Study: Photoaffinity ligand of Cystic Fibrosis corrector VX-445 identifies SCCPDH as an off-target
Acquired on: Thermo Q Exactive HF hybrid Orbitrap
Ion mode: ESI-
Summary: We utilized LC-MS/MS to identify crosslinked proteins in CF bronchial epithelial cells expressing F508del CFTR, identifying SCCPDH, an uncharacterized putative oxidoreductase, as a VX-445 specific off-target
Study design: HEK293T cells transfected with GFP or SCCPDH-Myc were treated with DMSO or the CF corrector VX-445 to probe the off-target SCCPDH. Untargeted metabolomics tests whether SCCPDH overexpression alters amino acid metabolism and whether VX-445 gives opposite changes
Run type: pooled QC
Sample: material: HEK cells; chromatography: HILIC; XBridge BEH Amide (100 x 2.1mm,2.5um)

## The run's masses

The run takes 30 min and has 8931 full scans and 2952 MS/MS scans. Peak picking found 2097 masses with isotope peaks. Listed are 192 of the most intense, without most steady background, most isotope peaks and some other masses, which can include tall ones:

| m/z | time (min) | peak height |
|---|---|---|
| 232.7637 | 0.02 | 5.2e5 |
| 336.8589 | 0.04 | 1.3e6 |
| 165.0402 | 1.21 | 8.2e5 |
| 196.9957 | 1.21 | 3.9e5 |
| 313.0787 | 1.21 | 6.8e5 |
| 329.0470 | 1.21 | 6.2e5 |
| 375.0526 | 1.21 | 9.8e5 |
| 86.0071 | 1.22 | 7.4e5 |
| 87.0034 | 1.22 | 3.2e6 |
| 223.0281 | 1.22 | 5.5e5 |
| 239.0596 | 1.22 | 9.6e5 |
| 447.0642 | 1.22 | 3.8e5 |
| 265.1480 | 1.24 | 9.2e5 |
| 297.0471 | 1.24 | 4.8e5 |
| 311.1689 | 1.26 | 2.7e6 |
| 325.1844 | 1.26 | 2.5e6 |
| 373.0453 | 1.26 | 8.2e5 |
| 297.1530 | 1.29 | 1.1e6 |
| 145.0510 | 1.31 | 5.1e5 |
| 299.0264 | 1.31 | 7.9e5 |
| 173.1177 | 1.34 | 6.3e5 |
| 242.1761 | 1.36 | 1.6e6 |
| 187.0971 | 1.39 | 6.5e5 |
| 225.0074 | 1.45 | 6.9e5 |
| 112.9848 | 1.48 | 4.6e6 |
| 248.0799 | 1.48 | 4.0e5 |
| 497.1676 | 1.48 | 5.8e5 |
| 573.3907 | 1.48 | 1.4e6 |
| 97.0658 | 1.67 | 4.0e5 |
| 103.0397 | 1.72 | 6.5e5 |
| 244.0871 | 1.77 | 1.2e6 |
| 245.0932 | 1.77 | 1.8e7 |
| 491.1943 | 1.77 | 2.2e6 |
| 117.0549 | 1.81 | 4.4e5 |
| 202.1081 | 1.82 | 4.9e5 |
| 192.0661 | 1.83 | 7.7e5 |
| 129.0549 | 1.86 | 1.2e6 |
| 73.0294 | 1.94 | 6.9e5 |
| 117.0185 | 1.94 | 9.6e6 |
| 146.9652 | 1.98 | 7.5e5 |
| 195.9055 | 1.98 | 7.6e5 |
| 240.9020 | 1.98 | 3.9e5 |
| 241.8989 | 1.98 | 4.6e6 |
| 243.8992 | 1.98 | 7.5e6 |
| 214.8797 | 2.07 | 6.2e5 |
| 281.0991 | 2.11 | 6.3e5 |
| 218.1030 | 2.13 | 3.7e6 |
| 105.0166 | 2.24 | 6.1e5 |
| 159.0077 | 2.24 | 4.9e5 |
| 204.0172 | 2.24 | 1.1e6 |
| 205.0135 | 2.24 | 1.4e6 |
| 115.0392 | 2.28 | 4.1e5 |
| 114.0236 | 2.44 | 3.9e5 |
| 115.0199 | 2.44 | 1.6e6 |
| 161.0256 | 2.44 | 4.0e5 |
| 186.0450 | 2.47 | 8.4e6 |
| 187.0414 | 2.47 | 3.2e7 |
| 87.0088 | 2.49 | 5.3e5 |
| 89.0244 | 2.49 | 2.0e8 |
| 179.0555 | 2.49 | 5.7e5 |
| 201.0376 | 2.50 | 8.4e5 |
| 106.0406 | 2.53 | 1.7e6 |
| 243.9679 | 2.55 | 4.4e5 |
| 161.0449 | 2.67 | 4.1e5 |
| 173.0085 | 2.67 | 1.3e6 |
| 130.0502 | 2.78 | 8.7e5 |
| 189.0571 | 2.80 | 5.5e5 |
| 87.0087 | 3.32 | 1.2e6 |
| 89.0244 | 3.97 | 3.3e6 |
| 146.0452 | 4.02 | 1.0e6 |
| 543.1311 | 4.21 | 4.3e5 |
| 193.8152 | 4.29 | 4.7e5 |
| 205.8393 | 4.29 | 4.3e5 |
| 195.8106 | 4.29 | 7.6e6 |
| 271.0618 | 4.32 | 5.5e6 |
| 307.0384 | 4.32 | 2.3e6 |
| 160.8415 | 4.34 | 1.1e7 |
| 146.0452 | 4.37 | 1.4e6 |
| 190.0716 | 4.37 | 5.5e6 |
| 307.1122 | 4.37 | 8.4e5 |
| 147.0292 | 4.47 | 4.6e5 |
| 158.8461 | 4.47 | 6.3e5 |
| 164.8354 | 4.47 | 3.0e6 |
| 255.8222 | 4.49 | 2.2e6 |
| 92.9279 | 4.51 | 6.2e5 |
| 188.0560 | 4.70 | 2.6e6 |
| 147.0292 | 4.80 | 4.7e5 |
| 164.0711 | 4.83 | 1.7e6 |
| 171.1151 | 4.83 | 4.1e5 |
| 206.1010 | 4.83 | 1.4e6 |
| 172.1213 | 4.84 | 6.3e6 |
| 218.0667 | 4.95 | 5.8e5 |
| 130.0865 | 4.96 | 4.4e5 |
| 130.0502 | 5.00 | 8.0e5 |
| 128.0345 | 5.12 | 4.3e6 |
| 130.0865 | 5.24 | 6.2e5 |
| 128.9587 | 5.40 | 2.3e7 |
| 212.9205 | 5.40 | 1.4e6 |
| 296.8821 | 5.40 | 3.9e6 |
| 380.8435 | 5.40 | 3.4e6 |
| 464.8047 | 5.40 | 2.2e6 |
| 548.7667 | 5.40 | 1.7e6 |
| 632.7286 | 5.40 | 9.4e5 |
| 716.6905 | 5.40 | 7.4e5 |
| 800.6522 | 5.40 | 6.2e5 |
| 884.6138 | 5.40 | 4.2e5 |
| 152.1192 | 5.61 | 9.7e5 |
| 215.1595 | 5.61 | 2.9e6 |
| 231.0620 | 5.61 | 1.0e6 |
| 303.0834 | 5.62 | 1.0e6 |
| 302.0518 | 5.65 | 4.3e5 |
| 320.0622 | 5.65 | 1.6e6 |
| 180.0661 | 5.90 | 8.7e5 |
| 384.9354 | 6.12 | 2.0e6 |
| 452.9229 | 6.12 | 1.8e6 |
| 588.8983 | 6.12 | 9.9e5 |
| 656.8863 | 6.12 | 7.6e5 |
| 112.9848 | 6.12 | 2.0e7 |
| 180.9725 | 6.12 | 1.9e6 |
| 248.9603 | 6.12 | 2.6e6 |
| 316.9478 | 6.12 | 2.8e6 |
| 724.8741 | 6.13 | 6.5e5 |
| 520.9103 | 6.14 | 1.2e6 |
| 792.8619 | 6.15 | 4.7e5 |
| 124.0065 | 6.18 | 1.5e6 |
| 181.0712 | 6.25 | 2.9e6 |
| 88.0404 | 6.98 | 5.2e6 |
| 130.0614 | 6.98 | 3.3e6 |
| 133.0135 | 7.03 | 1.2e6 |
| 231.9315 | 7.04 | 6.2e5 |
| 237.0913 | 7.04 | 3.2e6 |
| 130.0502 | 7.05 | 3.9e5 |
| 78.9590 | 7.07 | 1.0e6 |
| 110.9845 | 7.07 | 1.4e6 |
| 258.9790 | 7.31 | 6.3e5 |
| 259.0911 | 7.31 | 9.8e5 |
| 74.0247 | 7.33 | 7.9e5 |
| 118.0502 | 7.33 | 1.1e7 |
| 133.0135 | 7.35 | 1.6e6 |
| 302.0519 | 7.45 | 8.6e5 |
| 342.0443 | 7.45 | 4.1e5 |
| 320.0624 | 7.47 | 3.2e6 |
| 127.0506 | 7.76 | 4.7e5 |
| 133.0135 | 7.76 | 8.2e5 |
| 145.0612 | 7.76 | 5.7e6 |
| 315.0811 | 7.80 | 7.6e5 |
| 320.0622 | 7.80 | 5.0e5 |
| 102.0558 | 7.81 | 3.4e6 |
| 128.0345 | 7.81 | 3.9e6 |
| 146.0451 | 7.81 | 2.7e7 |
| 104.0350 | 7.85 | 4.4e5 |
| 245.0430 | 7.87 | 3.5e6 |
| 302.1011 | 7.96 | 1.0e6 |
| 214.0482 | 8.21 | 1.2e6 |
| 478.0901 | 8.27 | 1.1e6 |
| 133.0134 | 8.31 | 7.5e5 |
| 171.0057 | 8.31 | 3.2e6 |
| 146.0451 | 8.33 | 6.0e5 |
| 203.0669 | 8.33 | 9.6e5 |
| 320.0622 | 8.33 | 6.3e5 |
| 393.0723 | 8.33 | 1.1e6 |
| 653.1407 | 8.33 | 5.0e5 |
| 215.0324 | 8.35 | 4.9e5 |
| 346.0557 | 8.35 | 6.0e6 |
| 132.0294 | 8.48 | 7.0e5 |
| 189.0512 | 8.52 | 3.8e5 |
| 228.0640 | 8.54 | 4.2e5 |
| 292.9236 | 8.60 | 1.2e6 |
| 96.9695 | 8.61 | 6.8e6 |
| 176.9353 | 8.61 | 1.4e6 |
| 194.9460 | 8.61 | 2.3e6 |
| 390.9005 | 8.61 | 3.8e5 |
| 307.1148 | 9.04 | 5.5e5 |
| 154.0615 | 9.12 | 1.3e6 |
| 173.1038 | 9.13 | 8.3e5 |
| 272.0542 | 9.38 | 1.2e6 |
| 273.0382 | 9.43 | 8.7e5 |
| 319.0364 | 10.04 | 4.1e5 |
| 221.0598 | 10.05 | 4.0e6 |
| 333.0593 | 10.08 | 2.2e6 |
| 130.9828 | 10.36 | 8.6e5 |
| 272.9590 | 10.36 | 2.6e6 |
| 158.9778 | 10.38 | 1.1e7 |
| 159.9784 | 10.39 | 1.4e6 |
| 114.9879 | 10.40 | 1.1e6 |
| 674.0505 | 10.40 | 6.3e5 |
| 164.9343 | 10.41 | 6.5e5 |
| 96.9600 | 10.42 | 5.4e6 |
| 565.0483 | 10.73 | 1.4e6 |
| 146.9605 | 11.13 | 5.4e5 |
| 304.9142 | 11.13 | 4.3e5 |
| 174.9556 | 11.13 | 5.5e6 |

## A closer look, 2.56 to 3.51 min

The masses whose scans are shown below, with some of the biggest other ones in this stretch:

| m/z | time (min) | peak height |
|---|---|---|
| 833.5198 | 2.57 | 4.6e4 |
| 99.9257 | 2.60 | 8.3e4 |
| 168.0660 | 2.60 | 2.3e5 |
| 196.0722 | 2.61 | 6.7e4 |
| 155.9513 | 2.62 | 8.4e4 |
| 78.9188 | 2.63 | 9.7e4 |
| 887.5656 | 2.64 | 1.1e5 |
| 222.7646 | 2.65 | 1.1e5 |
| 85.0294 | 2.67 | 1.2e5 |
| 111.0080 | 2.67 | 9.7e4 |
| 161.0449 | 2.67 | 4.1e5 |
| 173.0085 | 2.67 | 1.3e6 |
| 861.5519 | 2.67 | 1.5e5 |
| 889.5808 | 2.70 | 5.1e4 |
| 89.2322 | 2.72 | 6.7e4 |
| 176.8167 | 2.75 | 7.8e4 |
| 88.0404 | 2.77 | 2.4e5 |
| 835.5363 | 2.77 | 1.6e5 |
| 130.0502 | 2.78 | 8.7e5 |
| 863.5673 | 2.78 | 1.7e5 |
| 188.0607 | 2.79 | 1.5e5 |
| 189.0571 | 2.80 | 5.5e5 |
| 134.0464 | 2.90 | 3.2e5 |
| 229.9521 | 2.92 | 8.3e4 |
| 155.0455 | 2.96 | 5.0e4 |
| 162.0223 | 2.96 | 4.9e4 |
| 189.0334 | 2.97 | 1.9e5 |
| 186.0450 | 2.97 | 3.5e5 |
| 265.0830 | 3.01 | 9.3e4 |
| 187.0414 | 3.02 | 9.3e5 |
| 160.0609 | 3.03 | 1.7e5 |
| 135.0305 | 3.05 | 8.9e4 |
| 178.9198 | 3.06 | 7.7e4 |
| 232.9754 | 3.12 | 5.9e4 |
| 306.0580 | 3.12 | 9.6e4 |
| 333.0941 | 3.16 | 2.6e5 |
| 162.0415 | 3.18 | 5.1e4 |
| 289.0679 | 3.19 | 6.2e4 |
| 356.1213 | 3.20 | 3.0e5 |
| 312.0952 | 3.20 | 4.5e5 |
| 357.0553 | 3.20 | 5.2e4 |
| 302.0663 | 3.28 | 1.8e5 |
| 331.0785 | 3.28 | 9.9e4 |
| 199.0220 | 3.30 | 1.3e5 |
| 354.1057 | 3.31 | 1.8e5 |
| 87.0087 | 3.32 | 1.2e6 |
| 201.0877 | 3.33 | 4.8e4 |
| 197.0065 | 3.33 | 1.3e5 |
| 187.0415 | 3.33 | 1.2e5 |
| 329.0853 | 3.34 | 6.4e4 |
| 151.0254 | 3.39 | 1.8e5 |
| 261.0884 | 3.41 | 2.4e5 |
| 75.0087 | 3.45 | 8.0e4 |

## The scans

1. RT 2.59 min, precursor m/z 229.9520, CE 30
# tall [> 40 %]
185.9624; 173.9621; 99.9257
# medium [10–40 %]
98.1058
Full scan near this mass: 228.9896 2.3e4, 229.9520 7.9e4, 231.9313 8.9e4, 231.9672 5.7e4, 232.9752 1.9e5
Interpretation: Likely inorganic or metal-containing ion.

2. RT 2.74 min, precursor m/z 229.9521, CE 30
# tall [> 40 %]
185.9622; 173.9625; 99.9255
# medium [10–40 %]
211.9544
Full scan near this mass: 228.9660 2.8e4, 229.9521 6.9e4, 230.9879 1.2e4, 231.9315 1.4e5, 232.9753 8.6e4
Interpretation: Likely inorganic or metal-containing ion.

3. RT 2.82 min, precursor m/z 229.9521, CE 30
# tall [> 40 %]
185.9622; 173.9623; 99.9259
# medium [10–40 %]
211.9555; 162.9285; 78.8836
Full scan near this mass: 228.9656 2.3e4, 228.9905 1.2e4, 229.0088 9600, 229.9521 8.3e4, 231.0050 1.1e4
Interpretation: Likely inorganic or metal-containing ion.

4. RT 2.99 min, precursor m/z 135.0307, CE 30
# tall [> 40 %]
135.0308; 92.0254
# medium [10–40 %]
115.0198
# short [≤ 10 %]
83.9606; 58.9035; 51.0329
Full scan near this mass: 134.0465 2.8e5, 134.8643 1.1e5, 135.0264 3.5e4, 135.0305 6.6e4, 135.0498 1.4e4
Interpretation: Ion formula C5H3N4O-; adduct and structure open.
Peaks: m/z 135.0308 C5H3N4O- precursor; m/z 92.0254 C4H2N3- loss of HNCO

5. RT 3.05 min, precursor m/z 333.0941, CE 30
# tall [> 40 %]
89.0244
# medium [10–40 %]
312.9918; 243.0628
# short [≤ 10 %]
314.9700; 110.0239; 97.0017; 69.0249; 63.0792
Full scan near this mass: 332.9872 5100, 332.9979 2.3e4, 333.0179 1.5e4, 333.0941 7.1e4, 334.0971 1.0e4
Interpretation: Tentative composition C12H17N2O9-.
Peaks: m/z 243.0628 C9H11N2O6- loss of C3H6O3; m/z 110.0239 C5H4NO2-; m/z 89.0244 C3H5O3-

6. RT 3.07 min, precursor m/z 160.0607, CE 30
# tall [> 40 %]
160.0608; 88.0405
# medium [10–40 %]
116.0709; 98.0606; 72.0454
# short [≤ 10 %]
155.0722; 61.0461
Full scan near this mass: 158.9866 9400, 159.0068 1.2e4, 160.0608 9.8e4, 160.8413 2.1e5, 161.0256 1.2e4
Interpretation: Likely 2-(2-hydroxypropanoylamino)propanoic acid, CC(O)C(=O)NC(C)C(=O)O (C6H11NO4, [M-H]-). Class: Carboxylic acids and derivatives.
Possible structures for C6H11NO4 [M-H]- (probability): 2-(2-hydroxypropanoylamino)propanoic acid, CC(O)C(=O)NC(C)C(=O)O, p=0.72; none of these, p=0.28
Peaks: m/z 160.0608 C6H10NO4- precursor; m/z 116.0709 C5H10NO2- loss of CO2; m/z 98.0606 C5H8NO- loss of CH2O3; m/z 88.0405 C3H6NO2- loss of C3H4O2; m/z 72.0454 C3H6NO- loss of C3H4O3

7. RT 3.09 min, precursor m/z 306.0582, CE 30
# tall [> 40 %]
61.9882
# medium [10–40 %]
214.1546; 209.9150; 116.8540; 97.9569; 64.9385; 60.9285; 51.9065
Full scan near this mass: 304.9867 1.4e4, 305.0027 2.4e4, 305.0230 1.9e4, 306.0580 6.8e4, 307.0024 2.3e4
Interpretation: Likely inorganic or metal-containing ion.

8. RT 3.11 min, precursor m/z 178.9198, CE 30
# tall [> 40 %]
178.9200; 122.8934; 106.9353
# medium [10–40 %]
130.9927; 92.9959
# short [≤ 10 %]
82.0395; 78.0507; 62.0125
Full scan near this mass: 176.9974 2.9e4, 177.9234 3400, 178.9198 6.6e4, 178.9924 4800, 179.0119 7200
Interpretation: Likely inorganic or metal-containing ion.

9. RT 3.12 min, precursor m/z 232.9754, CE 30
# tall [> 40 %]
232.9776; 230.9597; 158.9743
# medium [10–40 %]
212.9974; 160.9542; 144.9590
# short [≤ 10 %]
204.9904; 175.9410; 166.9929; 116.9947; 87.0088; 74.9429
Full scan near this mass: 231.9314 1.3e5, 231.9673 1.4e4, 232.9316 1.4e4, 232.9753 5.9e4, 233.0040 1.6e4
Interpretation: Likely inorganic or metal-containing ion.

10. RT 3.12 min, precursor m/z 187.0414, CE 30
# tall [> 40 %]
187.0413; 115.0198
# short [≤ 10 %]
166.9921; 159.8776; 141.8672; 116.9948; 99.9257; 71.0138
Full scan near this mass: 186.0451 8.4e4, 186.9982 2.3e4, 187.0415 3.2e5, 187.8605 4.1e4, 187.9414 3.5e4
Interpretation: Ranked ion formulas (unconfirmed): C11H7O3- 0.25; C8H11O3S- 0.11. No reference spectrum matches.

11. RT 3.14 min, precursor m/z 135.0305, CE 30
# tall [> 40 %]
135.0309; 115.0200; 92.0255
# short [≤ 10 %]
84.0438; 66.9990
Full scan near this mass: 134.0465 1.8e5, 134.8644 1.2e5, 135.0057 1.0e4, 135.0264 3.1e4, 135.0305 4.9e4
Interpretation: Ion formula C5H3N4O-; adduct and structure open.
Peaks: m/z 135.0309 C5H3N4O- precursor; m/z 92.0255 C4H2N3- loss of HNCO

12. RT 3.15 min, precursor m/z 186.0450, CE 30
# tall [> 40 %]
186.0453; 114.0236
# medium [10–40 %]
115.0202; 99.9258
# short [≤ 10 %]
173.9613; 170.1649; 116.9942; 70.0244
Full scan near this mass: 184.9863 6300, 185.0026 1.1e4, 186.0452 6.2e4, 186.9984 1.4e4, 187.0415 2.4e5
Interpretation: Ranked ion formulas (unconfirmed): C7H9ClN3O- 0.13. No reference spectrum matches.

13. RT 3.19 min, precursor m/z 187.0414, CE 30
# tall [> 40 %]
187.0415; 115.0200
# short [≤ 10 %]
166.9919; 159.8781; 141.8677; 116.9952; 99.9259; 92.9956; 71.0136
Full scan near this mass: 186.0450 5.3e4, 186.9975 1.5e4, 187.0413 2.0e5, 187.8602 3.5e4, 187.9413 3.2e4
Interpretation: Ranked ion formulas (unconfirmed): C11H7O3- 0.34. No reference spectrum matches.

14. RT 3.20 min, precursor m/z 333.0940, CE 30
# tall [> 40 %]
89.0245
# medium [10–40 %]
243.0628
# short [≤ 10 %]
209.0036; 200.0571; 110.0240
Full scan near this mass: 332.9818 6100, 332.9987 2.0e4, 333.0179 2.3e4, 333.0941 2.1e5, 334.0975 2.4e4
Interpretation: Ion C12H17N2O9-, likely [M-H]- of C12H18N2O9; structure open.
Peaks: m/z 243.0628 C9H11N2O6- loss of C3H6O3; m/z 209.0036 C4H5N2O8- loss of C8H12O; m/z 200.0571 C8H10NO5- loss of C4H7NO4; m/z 110.0240 C5H4NO2-; m/z 89.0245 C3H5O3-

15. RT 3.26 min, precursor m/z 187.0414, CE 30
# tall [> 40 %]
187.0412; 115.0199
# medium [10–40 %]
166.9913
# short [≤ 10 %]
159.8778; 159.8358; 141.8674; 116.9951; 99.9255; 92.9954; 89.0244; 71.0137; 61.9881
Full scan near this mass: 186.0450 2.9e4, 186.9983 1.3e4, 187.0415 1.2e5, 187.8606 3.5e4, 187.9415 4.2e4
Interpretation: Ranked ion formulas (unconfirmed): C11H7O3- 0.30; C8H11O3S- 0.16. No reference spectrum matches.

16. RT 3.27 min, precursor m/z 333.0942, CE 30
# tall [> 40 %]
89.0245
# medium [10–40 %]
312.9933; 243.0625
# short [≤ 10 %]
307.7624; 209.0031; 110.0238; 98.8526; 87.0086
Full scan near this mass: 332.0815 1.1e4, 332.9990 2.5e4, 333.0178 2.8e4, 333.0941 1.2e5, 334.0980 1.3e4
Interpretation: Ion C12H17N2O9-, likely [M-H]- of C12H18N2O9; structure open.
Peaks: m/z 243.0625 C9H11N2O6- loss of C3H6O3; m/z 209.0031 C4H5N2O8- loss of C8H12O; m/z 110.0238 C5H4NO2-; m/z 89.0245 C3H5O3-; m/z 87.0086 C3H3O3-

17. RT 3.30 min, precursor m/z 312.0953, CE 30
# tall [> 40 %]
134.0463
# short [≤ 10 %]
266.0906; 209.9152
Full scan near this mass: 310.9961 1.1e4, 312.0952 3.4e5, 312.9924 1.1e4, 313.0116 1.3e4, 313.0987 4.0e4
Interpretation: Tentative composition C11H14N5O6-.
Peaks: m/z 266.0906 C10H12N5O4- loss of CH2O2

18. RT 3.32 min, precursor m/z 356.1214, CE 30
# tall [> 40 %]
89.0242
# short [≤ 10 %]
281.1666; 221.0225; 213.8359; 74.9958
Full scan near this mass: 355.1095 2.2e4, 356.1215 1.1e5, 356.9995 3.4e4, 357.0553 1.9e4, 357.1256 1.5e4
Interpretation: No confident formula. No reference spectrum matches.

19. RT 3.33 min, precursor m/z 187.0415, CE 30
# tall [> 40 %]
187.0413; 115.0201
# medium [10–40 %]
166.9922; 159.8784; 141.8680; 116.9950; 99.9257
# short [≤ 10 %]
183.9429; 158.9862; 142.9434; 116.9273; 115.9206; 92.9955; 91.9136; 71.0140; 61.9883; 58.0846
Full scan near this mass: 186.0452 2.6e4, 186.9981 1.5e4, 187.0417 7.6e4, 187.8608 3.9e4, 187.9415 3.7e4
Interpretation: Ranked ion formulas (unconfirmed): C11H7O3- 0.25; C8H11O3S- 0.15. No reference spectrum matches.

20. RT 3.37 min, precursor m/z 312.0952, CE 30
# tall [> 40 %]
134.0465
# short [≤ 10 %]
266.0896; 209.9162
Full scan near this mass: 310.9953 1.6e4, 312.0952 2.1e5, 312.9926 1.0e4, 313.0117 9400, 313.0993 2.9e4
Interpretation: Ion formula C11H14N5O6-; adduct and structure open.
Peaks: m/z 266.0896 C10H12N5O4- loss of CH2O2

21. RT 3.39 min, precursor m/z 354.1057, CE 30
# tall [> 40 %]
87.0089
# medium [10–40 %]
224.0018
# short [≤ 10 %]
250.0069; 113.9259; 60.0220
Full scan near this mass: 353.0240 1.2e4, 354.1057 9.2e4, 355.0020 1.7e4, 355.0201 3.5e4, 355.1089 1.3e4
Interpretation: Tentative composition C12H20NO11-.
Peaks: m/z 224.0018 C5H6NO9- loss of C7H14O2; m/z 87.0089 C3H3O3-

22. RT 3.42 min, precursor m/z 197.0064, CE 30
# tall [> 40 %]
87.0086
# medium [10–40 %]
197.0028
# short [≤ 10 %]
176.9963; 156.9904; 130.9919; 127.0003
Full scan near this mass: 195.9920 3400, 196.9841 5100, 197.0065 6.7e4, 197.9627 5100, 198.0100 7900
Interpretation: Ranked ion formulas (unconfirmed): C4H9N2O3S2- 0.09. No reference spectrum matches.

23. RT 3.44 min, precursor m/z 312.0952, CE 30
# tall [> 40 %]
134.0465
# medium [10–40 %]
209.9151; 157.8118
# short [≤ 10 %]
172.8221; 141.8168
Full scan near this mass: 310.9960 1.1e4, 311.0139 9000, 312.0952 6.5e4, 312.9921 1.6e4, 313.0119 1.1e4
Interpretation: Tentative composition C11H14N5O6-.

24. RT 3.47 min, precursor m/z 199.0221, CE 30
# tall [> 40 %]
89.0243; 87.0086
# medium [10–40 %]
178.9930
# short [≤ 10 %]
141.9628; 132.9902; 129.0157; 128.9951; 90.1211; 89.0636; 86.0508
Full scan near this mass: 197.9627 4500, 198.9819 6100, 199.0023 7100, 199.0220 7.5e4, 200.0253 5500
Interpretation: No confident formula. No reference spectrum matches.

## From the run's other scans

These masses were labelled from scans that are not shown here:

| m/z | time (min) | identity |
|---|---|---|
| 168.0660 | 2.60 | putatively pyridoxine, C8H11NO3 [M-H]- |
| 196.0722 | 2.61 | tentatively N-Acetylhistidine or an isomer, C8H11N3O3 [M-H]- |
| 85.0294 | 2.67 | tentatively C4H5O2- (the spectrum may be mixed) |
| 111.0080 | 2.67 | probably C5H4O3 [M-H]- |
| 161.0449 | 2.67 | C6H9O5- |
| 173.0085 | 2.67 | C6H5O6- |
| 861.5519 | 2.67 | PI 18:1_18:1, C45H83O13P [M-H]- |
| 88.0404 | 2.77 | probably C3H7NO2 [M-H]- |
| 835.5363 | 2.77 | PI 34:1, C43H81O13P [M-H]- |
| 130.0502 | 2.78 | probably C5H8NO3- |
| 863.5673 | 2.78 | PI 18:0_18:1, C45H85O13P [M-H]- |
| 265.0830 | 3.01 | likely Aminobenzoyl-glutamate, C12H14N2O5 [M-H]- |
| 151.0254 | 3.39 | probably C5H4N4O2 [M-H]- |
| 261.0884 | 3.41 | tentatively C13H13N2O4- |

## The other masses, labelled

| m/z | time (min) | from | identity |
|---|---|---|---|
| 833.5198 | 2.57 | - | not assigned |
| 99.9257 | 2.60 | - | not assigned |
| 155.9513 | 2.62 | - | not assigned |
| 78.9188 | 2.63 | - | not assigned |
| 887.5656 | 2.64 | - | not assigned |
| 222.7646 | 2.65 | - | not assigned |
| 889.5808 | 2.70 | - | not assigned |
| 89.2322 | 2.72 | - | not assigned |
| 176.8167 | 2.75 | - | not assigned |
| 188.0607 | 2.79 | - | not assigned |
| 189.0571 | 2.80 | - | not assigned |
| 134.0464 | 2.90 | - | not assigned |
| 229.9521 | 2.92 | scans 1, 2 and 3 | probably an inorganic or metal-containing ion |
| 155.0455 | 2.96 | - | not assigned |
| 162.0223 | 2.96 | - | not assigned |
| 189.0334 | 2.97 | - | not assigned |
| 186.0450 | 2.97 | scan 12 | not assigned |
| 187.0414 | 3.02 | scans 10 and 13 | not assigned |
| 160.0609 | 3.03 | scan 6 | likely 2-(2-hydroxypropanoylamino)propanoic acid, C6H11NO4 [M-H]- |
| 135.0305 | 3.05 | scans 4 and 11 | C5H3N4O- |
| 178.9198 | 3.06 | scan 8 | probably an inorganic or metal-containing ion |
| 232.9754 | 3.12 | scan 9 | probably an inorganic or metal-containing ion |
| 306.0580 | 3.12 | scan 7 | probably an inorganic or metal-containing ion |
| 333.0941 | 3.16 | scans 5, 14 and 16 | probably C12H18N2O9 [M-H]- |
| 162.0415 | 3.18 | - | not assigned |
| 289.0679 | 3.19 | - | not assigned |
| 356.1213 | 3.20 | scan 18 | not assigned |
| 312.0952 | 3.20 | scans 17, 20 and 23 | tentatively C11H14N5O6- |
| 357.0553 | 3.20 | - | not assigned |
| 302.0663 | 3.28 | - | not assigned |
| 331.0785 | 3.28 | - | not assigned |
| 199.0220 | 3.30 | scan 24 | not assigned |
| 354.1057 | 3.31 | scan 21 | tentatively C12H20NO11- |
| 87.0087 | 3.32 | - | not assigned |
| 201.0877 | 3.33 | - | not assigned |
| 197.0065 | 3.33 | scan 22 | not assigned |
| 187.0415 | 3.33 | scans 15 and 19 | not assigned |
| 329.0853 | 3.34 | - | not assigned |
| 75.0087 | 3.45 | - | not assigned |